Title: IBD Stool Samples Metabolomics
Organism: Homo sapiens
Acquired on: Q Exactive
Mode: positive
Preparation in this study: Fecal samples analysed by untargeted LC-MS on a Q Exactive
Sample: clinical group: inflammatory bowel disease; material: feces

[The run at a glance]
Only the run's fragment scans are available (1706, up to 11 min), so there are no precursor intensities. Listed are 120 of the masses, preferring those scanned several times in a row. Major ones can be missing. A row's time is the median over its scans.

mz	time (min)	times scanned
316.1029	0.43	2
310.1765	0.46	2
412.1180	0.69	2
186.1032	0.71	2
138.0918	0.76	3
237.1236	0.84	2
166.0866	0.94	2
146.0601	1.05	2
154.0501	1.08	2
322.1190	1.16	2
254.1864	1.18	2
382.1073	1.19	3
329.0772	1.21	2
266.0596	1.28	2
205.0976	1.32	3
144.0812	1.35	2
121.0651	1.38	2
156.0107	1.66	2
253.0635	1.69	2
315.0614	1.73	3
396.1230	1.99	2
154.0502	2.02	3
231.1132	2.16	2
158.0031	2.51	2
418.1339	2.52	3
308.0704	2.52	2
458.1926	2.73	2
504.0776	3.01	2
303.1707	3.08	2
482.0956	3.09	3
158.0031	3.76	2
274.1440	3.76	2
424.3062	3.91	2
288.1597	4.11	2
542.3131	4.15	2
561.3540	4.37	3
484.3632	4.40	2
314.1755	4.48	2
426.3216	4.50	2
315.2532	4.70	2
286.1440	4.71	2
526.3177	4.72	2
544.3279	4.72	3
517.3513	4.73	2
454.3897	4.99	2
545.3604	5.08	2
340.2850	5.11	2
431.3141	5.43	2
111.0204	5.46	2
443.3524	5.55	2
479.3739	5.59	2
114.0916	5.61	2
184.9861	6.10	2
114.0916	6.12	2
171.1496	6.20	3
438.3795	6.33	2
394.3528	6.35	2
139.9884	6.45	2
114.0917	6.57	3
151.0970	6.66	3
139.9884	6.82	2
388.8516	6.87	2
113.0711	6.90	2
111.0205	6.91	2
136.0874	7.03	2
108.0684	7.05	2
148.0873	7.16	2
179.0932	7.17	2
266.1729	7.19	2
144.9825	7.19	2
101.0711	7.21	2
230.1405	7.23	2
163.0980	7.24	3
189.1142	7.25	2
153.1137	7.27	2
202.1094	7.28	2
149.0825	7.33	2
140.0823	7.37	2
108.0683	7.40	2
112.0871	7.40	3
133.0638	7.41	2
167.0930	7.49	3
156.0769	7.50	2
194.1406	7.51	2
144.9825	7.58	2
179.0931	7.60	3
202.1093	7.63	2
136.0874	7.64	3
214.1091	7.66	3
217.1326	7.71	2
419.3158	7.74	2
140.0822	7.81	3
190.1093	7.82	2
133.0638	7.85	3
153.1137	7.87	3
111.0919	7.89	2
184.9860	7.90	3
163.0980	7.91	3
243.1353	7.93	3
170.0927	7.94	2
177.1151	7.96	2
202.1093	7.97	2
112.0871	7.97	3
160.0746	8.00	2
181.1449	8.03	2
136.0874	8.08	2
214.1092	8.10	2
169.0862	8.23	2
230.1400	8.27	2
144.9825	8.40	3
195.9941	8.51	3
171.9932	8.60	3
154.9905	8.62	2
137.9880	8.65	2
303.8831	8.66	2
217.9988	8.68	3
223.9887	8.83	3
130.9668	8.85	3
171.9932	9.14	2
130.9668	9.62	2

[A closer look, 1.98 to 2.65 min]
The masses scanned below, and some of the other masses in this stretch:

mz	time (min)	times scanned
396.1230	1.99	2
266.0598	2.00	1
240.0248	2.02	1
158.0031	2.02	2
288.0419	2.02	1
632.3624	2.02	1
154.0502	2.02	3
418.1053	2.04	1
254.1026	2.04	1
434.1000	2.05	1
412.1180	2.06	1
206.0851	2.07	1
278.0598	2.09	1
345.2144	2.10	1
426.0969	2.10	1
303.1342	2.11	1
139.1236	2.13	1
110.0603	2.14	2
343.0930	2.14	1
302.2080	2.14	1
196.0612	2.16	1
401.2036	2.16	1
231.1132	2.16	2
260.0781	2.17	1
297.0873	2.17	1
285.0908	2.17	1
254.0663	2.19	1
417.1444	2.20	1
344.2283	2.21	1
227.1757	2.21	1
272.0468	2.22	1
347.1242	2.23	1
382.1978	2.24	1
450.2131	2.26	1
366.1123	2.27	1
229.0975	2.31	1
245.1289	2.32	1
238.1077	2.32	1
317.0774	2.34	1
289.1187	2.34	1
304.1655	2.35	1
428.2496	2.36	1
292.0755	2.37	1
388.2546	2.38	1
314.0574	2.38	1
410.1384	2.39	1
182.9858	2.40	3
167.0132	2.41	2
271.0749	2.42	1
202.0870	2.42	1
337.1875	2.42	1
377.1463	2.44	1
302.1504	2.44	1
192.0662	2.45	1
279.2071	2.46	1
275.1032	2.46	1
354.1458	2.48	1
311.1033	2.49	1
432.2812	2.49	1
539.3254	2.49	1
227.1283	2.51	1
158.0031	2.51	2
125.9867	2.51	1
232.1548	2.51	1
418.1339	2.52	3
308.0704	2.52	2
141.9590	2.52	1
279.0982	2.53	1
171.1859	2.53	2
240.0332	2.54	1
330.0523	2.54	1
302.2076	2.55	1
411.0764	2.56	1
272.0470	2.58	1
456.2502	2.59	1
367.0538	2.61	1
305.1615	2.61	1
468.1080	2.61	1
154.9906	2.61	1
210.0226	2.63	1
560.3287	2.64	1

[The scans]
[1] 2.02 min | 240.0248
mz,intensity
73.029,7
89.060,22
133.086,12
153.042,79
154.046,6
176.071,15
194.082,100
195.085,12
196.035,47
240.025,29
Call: Neutral losses: CO2 to 196.035. Formula: undetermined. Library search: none.

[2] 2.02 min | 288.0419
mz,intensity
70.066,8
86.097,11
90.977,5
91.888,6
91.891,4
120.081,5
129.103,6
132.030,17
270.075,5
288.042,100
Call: The ion is C11H11N3NaO3S+. This ion alone may not settle the call.

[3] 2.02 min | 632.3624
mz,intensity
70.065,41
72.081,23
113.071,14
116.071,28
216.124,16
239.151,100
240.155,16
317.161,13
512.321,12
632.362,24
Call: Ion C27H50N7O10+, likely [M+H]+ of C27H49N7O10; structure open. (p = 0.71).
Peaks:
  70.065 C4H8N+
  72.081 C4H10N+
  113.071 C5H9N2O+
  116.071 C5H10NO2+
  216.124 C10H18NO4+
  239.151 C11H19N4O2+
  512.321 C23H42N7O6+ loss of C4H8O4
  632.362 C27H50N7O10+ precursor

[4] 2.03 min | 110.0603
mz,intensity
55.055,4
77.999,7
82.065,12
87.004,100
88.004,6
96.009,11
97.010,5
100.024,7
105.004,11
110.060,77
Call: The ion is C6H8NO+. A better scan would help confirm this. Some main peaks are unassigned, so the spectrum may be mixed.

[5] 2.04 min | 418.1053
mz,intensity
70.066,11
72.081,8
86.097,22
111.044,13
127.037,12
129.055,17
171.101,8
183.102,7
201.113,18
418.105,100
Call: Ion C17H21N3NaO6S+, likely [M+Na]+ of C17H21N3O6S; structure open. This ion alone may not settle the call. (p = 0.73).
Peaks:
  70.066 C4H8N+
  72.081 C4H10N+
  86.097 C5H12N+
  111.044 C6H7O2+
  127.037 C4H8NaO3+
  129.055 C6H9O3+
  171.101 C9H15O3+
  183.102 C10H15O3+
  201.113 C10H17O4+
  418.105 C17H21N3NaO6S+ precursor

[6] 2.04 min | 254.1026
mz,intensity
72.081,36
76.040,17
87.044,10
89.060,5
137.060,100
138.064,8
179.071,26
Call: The ion is C12H16NO5+. (p = 1.00).
Peaks:
  72.081 C4H10N+ loss of C8H6O5
  76.040 C2H6NO2+ loss of C10H10O3
  87.044 C4H7O2+ loss of C8H9NO3
  89.060 C4H9O2+ loss of C8H7NO3
  137.060 C8H9O2+ loss of C4H7NO3
  179.071 C10H11O3+ loss of C2H5NO2

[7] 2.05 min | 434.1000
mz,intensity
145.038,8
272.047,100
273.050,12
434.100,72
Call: Ion C17H21N3NaO7S+, likely [M+Na]+ of C17H21N3O7S; structure open. This ion alone may not settle the call. (p = 0.92).
Peaks:
  145.038 C6H6N2NaO+
  272.047 C11H11N3NaO2S+ loss of C6H10O5
  434.100 C17H21N3NaO7S+ precursor

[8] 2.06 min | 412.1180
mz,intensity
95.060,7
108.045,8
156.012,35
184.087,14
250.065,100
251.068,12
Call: Comes out with scan 7, and the two masses fit one molecule, C17H21N3O7S, as [M+Na]+ there and [M+H]+ here. That would make the ion C17H22N3O7S+.
Peaks:
  95.060 C5H7N2+
  108.045 C6H6NO+
  156.012 C6H6NO2S+
  184.087 C11H10N3+
  250.065 C11H12N3O2S+ loss of C6H10O5
Structure candidates for C17H21N3O7S [M+H]+, most likely first:
  O=S(=O)(Nc1ccccn1)c1ccc(NC2OC(CO)C(O)C(O)C2O)cc1, p=25%
  Nc1ccc(S(=O)(=O)N(c2ccccn2)C2OC(CO)C(O)C(O)C2O)cc1 (in silico), p=5%
  not listed, p=70%

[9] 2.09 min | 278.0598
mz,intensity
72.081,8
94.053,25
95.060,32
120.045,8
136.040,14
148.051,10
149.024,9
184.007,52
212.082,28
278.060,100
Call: Ion C12H12N3O3S+, likely [M+H]+ of C12H11N3O3S; structure open. (p = 0.99).
Peaks:
  94.053 C5H6N2+•
  95.060 C5H7N2+ loss of C7H5NO3S
  120.045 C7H6NO+ loss of C5H6N2O2S
  136.040 C7H6NO2+ loss of C5H6N2OS
  148.051 C7H6N3O+ loss of C5H6O2S
  149.024 C8H5O3+ loss of C4H7N3S
  184.007 C7H6NO3S+ loss of C5H6N2
  212.082 C12H10N3O+ loss of H2O2S
  278.060 C12H12N3O3S+ precursor
Structure candidates for C12H11N3O3S [M+H]+, most likely first:
  N-[4-(pyridin-2-ylsulfamoyl)phenyl]formamide, O=CNc1ccc(S(=O)(=O)Nc2ccccn2)cc1 (in silico), p=21%
  not listed, p=79%

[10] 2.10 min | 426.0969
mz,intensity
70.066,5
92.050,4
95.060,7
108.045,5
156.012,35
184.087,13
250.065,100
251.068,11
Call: Ion C17H20N3O8S+, likely [M+H]+ of C17H19N3O8S; structure open. (p = 0.92).
Peaks:
  70.066 C4H8N+
  92.050 C6H6N+
  95.060 C5H7N2+
  108.045 C6H6NO+
  156.012 C6H6NO2S+
  184.087 C11H10N3+
  250.065 C11H12N3O2S+ loss of C6H8O6
Structure candidates for C17H19N3O8S [M+H]+, most likely first:
  Nc1ccc(S(=O)(=O)N(c2ccccn2)C2OC(C(=O)O)C(O)C(O)C2O)cc1, p=49%
  O=C(O)C1OC(Nc2ccc(S(=O)(=O)Nc3ccccn3)cc2)C(O)C(O)C1O, p=8%
  not listed, p=43%

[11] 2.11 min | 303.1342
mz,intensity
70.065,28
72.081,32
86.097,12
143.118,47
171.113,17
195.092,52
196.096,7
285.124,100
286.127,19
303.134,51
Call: Tentatively Aspergillspin B, OCC(O)C(O)CC(O)c1nccc2c1[nH]c1ccccc12 (C16H18N2O4, [M+H]+). (p = 0.51).
Peaks:
  70.065 C4H8N+
  72.081 C4H10N+
  86.097 C5H12N+
  171.113 C8H15N2O2+ loss of C8H4O2
  195.092 C13H11N2+ loss of C3H8O4
  285.124 C16H17N2O3+ loss of H2O
  303.134 C16H19N2O4+ precursor
Structure candidates for C16H18N2O4 [M+H]+, most likely first:
  Aspergillspin B, OCC(O)C(O)CC(O)c1nccc2c1[nH]c1ccccc12, p=51%
  not listed, p=49%

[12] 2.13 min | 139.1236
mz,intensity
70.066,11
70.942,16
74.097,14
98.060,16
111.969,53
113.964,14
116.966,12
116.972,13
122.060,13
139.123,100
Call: Tentative composition C8H15N2+. This spectrum alone may not be enough to confirm it. Some main peaks are unassigned, so the spectrum may be mixed.

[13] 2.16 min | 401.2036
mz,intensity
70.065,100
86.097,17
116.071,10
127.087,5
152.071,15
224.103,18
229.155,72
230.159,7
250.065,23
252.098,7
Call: Ion C17H29N4O7+, likely [M+H]+ of C17H28N4O7; structure open. (p = 0.97).
Peaks:
  70.065 C4H8N+
  86.097 C5H12N+
  116.071 C5H10NO2+
  127.087 C6H11N2O+
  152.071 C8H10NO2+
  224.103 C10H14N3O3+ loss of C7H15NO4
  229.155 C11H21N2O3+ loss of C6H8N2O4
  252.098 C11H14N3O4+ loss of C6H15NO3
Structure candidates for C17H28N4O7 [M+H]+, most likely first:
  CCC(C)C(NC(=O)C1CCCN1C(=O)CNC(=O)C(N)CC(=O)O)C(=O)O (in silico), p=9%
  CC(C)CC(NC(=O)C1CCCN1C(=O)CNC(=O)C(N)CC(=O)O)C(=O)O (in silico), p=4%
  not listed, p=87%

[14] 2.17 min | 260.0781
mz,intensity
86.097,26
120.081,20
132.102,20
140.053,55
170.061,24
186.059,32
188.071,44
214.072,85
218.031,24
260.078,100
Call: Neutral losses: C3H6 to 218.031, CH2O2 to 214.072. Small ions: 132.102 C6H14NO2+, 120.081 C8H10N+, 86.097 C5H12N+. Possible markers: 120.081 (phenylalanine immonium), 86.097 (leucine or isoleucine immonium). Formula: undetermined. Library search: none.

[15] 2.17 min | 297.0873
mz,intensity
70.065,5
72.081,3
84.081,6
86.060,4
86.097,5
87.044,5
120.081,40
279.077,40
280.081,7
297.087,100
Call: Tentative composition C16H13N2O4+.

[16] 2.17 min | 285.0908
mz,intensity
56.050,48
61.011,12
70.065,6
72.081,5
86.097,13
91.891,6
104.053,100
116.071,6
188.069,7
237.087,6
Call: Tentatively CSCCC(N)C(=O)Nc1ccc(O)c(C(=O)O)c1 (C12H16N2O4S, [M+H]+). (p = 0.51). Likely class: Carboxylic acids and derivatives.
Peaks:
  56.050 C3H6N+
  61.011 C2H5S+
  70.065 C4H8N+
  72.081 C4H10N+
  86.097 C5H12N+ loss of C7H5NO4S
  104.053 C4H10NS+ loss of C8H7NO4
  116.071 C5H10NO2+ loss of C7H7NO2S
  237.087 C11H13N2O4+ loss of CH4S
Structure candidates for C12H16N2O4S [M+H]+, most likely first:
  CSCCC(N)C(=O)Nc1ccc(O)c(C(=O)O)c1, p=51%
  not listed, p=49%

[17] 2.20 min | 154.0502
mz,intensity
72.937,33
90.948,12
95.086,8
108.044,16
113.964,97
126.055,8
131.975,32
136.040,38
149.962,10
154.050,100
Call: The ion is C7H8NO3+. May be an in-source fragment.

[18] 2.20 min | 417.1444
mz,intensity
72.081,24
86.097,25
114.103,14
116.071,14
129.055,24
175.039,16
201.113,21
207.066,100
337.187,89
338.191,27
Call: Tentative composition C16H25N4O7S+. (p = 0.57).
Peaks:
  72.081 C4H10N+
  86.097 C5H12N+
  114.103 C5H12N3+
  116.071 C5H10NO2+
  129.055 C6H9O3+
  175.039 C10H7O3+
  207.066 C11H11O4+
  337.187 C16H25N4O4+ loss of SO3

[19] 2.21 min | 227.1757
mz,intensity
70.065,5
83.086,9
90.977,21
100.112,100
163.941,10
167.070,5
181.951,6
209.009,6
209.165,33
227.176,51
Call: Ion C12H23N2O2+, likely [M+H]+ of C12H22N2O2; structure open. (p = 0.81).
Peaks:
  70.065 C4H8N+ loss of C8H15NO2
  83.086 C6H11+ loss of C6H12N2O2
  100.112 C6H14N+ loss of C6H9NO2
  209.165 C12H21N2O+ loss of H2O
  227.176 C12H23N2O2+ precursor
Structure candidates for C12H22N2O2 [M+H]+, most likely first:
  1,8-diazacyclotetradecane-2,7-dione, O=C1CCCCC(=O)NCCCCCCN1, p=59%
  not listed, p=41%

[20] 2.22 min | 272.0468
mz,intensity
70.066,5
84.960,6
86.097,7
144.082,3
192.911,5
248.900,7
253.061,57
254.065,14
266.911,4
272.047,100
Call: Tentative composition C11H11N3NaO2S+. This ion alone may not settle the call.

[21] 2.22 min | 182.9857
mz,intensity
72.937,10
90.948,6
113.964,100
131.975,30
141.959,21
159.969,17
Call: Likely inorganic or metal-containing ion. (p = 0.80)

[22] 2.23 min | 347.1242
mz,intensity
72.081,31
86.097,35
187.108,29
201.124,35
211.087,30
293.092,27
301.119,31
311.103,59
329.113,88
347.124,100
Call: Tentative composition C17H19N2O6+. (p = 0.69).
Peaks:
  72.081 C4H10N+
  86.097 C5H12N+
  211.087 C13H11N2O+ loss of C4H8O5
  293.092 C17H13N2O3+ loss of 3 H2O
  301.119 C16H17N2O4+ loss of CH2O2
  311.103 C17H15N2O4+ loss of 2 H2O
  329.113 C17H17N2O5+ loss of H2O
  347.124 C17H19N2O6+ precursor
Structure candidates for C17H18N2O6 [M+H]+, most likely first:
  O=C(O)c1cc2c([nH]c3ccccc32)c(C(O)CC(O)C(O)CO)n1 (in silico), p=11%
  not listed, p=89%

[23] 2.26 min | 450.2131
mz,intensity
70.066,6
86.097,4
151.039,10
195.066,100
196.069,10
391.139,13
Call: Ion C23H32NO8+, likely [M]+ of C23H32NO8; structure open. (p = 0.84).
Peaks:
  70.066 C4H8N+
  86.097 C5H12N+
  151.039 C8H7O3+
  195.066 C10H11O4+
  391.139 C20H23O8+ loss of C3H9N
Structure candidates for C23H32NO8 [M]+, most likely first:
  COc1cc(C(O)C(CO)Oc2ccc(C(=O)OCC[N+](C)(C)C)cc2OC)ccc1O (in silico), p=20%
  not listed, p=80%

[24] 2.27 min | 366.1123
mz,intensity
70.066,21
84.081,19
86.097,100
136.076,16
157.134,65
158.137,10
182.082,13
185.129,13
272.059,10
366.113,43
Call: Ion C16H20N3O5S+, likely [M+H]+ of C16H19N3O5S; structure open. (p = 0.90). Likely class: Peptidomimetics. A better scan would help confirm this.
Peaks:
  70.066 C4H8N+
  84.081 C5H10N+
  86.097 C5H12N+
  136.076 C8H10NO+
  182.082 C9H12NO3+ loss of C7H8N2O2S
  272.059 C11H14NO5S+ loss of C5H6N2
  366.113 C16H20N3O5S+ precursor
Structure candidates for C16H19N3O5S [M+H]+, most likely first:
  amoxicillin diketopiperazine, CC1(C)SC(C2NC(=O)C(c3ccc(O)cc3)NC2=O)NC1C(=O)O, p=16%
  not listed, p=84%

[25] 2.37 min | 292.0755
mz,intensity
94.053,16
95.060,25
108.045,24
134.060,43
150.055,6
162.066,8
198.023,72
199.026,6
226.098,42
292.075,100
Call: [M+H]+ of C13H13N3O3S, probably CC(=O)Nc1ccc(S(=O)(=O)Nc2ccccn2)cc1. (p = 0.82).
Peaks:
  94.053 C5H6N2+•
  95.060 C5H7N2+ loss of C8H7NO3S
  108.045 C6H6NO+ loss of C7H8N2O2S
  134.060 C8H8NO+ loss of C5H6N2O2S
  150.055 C8H8NO2+ loss of C5H6N2OS
  162.066 C8H8N3O+ loss of C5H6O2S
  198.023 C8H8NO3S+ loss of C5H6N2
  226.098 C13H12N3O+ loss of H2O2S
  292.075 C13H14N3O3S+ precursor
Structure candidates for C13H13N3O3S [M+H]+, most likely first:
  CC(=O)Nc1ccc(S(=O)(=O)Nc2ccccn2)cc1, p=82%
  not listed, p=18%

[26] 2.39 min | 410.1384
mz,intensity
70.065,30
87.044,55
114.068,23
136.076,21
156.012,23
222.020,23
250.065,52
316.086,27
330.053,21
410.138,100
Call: Ranked ion formulas (unconfirmed): C18H24N3O6S+ 0.72. Top candidate: [M+H]+ of C18H23N3O6S. Under C18H24N3O6S+: assigned product ions: 316.086 C13H18NO6S+, 250.065 C11H12N3O2S+, 156.012 C6H6NO2S+, 136.076 C8H10NO+, 87.044 C4H7O2+, 70.065 C4H8N+. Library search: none.

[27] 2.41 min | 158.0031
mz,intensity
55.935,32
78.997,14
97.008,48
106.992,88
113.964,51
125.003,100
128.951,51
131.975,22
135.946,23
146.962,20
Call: Formula: undetermined. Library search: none.

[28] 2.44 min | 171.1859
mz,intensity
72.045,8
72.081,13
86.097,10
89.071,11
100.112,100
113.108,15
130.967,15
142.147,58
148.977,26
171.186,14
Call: Ion C10H23N2+, likely [M+H]+ of C10H22N2; structure open. (p = 0.88).
Peaks:
  72.081 C4H10N+ loss of C6H13N
  86.097 C5H12N+ loss of C5H11N
  100.112 C6H14N+ loss of C4H9N
  113.108 C6H13N2+ loss of C4H10
  171.186 C10H23N2+ precursor
Structure candidates for C10H22N2 [M+H]+, most likely first:
  N,N,N',N'-tetraethylethene-1,2-diamine, CCN(C=CN(CC)CC)CC, p=17%
  not listed, p=83%

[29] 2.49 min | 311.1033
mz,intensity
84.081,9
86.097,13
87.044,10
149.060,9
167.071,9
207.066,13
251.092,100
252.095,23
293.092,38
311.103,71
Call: Neutral losses: H2O to 293.092. Small ions: 167.071 C9H11O3+, 87.044 C4H7O2+, 86.097 C5H12N+, 84.081 C5H10N+. Formula: undetermined. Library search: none.

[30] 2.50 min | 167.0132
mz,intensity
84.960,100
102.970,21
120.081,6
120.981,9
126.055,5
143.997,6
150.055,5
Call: Likely inorganic or metal-containing ion. (p = 0.80)

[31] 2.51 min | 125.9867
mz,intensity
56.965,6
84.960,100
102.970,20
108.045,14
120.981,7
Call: Reads as calcium adduct ion (CaC3H4NO2+). (p = 0.65)

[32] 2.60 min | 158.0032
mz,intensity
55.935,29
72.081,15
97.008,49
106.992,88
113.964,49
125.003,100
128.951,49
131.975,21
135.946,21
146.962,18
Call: Formula: undetermined. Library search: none.

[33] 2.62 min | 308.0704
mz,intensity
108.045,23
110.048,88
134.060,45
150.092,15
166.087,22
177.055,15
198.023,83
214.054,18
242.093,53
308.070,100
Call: Tentatively N-[4-[(3-hydroxy-2-pyridinyl)sulfamoyl]phenyl]acetamide, CC(=O)Nc1ccc(S(=O)(=O)Nc2ncccc2O)cc1 (C13H13N3O4S, [M+H]+). (p = 0.61).
Peaks:
  108.045 C6H6NO+
  110.048 C5H6N2O+•
  134.060 C8H8NO+ loss of C5H6N2O3S
  150.092 C9H12NO+ loss of C4H2N2O3S
  166.087 C9H12NO2+ loss of C4H2N2O2S
  177.055 C10H9O3+ loss of C3H5N3OS
  198.023 C8H8NO3S+ loss of C5H6N2O
  214.054 C9H12NO3S+ loss of C4H2N2O
  242.093 C13H12N3O2+ loss of H2O2S
  308.070 C13H14N3O4S+ precursor
Structure candidates for C13H13N3O4S [M+H]+, most likely first:
  N-[4-[(3-hydroxy-2-pyridinyl)sulfamoyl]phenyl]acetamide, CC(=O)Nc1ccc(S(=O)(=O)Nc2ncccc2O)cc1, p=61%
  N-[4-[(5-hydroxy-2-pyridinyl)sulfamoyl]phenyl]acetamide, CC(=O)Nc1ccc(S(=O)(=O)Nc2ccc(O)cn2)cc1, p=8%
  not listed, p=31%

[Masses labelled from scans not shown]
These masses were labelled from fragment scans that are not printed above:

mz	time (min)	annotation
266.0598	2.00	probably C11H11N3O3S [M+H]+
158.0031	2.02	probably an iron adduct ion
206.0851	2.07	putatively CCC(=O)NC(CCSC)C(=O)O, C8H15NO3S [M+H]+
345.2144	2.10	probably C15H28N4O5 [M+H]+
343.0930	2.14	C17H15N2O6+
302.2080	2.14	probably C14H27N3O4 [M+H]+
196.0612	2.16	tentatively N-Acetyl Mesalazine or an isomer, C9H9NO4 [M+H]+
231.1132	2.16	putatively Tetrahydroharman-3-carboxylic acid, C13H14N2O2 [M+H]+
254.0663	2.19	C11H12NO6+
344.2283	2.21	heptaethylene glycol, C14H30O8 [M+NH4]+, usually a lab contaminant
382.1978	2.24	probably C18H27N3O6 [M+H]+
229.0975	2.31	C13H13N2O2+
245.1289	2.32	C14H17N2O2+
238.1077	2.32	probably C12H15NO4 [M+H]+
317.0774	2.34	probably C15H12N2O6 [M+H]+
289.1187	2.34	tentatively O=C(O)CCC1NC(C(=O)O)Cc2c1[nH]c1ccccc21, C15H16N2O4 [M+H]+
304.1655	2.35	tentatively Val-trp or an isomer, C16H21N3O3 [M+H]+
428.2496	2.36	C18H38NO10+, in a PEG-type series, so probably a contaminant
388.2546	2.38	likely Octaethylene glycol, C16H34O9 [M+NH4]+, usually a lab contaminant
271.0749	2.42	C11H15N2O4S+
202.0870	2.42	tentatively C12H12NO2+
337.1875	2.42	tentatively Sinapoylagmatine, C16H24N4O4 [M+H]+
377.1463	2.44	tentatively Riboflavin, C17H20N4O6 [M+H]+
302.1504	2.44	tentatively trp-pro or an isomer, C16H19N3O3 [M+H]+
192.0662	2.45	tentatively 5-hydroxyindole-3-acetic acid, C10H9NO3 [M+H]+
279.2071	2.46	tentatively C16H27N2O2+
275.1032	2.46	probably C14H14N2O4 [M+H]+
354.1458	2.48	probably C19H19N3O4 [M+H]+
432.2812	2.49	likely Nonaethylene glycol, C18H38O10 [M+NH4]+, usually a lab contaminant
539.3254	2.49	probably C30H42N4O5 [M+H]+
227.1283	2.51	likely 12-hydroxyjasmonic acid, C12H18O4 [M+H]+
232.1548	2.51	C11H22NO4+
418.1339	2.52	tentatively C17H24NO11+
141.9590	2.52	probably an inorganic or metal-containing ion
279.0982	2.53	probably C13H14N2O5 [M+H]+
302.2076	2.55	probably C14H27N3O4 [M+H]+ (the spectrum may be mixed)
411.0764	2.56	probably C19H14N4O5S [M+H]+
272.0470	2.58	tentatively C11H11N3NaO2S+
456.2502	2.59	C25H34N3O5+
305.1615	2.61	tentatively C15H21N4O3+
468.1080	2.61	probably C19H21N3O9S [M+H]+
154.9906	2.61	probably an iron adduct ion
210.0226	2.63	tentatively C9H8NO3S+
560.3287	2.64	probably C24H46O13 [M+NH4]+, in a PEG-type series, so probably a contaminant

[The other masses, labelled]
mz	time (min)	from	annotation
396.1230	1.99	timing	probably [M+H]+ of the molecule that gives 418.1053 (C17H21N3O6S)
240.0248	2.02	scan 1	not assigned
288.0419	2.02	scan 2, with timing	probably [M+Na]+ of the molecule that gives 266.0598 (C11H11N3O3S)
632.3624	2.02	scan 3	probably C27H49N7O10 [M+H]+
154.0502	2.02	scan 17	probably C7H8NO3+
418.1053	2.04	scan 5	probably C17H21N3O6S [M+Na]+
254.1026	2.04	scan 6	C12H16NO5+
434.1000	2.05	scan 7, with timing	probably [M+Na]+ of the molecule that gives 412.1180 (C17H21N3O7S)
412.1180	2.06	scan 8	probably C17H21N3O7S [M+H]+
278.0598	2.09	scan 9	probably C12H11N3O3S [M+H]+
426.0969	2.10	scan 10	probably C17H19N3O8S [M+H]+
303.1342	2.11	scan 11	tentatively Aspergillspin B, C16H18N2O4 [M+H]+
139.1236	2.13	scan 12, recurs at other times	tentatively C8H15N2+ (the spectrum may be mixed) (perhaps background, or a peak's tail)
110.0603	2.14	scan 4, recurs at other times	probably C6H8NO+ (the spectrum may be mixed) (perhaps background, or a peak's tail)
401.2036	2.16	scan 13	probably C17H28N4O7 [M+H]+
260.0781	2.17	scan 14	not assigned
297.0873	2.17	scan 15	tentatively C16H13N2O4+
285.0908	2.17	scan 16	tentatively CSCCC(N)C(=O)Nc1ccc(O)c(C(=O)O)c1, C12H16N2O4S [M+H]+
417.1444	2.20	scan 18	tentatively C16H25N4O7S+
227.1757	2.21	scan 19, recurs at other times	probably C12H22N2O2 [M+H]+ (perhaps background, or a peak's tail)
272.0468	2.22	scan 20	tentatively C11H11N3NaO2S+
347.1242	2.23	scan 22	tentatively C17H19N2O6+
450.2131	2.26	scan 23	probably C23H32NO8 [M]+
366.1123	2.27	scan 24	probably C16H19N3O5S [M+H]+
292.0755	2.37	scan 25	likely CC(=O)Nc1ccc(S(=O)(=O)Nc2ccccn2)cc1, C13H13N3O3S [M+H]+
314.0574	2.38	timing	probably [M+Na]+ of the molecule that gives 292.0755 (likely CC(=O)Nc1ccc(S(=O)(=O)Nc2ccccn2)cc1)
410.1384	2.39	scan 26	not assigned
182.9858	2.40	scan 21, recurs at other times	probably an inorganic or metal-containing ion (perhaps background, or a peak's tail)
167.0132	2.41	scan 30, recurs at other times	probably an inorganic or metal-containing ion (perhaps background, or a peak's tail)
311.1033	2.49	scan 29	not assigned
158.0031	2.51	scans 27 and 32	not assigned
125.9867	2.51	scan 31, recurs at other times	probably a calcium adduct ion (perhaps background, or a peak's tail)
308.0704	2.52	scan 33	tentatively N-[4-[(3-hydroxy-2-pyridinyl)sulfamoyl]phenyl]acetamide, C13H13N3O4S [M+H]+
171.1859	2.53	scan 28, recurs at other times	probably C10H22N2 [M+H]+ (perhaps background, or a peak's tail)
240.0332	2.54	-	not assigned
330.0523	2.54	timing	probably [M+Na]+ of the molecule that gives 308.0704 (C13H13N3O4S)
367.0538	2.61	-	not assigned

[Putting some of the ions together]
- At 2.00 min, 2 masses probably come from one molecule, C11H11N3O3S: 266.0598 [M+H]+ and 288.0419 [M+Na]+.
- At 2.04 min, 2 masses probably come from one molecule, C17H21N3O6S: 418.1053 [M+Na]+ and 396.1230 [M+H]+.
- At 2.06 min, 2 masses probably come from one molecule, C17H21N3O7S: 412.1180 [M+H]+ and 434.1000 [M+Na]+.
- At 2.37 min, 2 masses probably come from one molecule, likely CC(=O)Nc1ccc(S(=O)(=O)Nc2ccccn2)cc1 (C13H13N3O3S): 292.0755 [M+H]+ and 314.0574 [M+Na]+.
- At 2.52 min, 2 masses probably come from one molecule, tentatively N-[4-[(3-hydroxy-2-pyridinyl)sulfamoyl]phenyl]acetamide (C13H13N3O4S): 308.0704 [M+H]+ and 330.0523 [M+Na]+.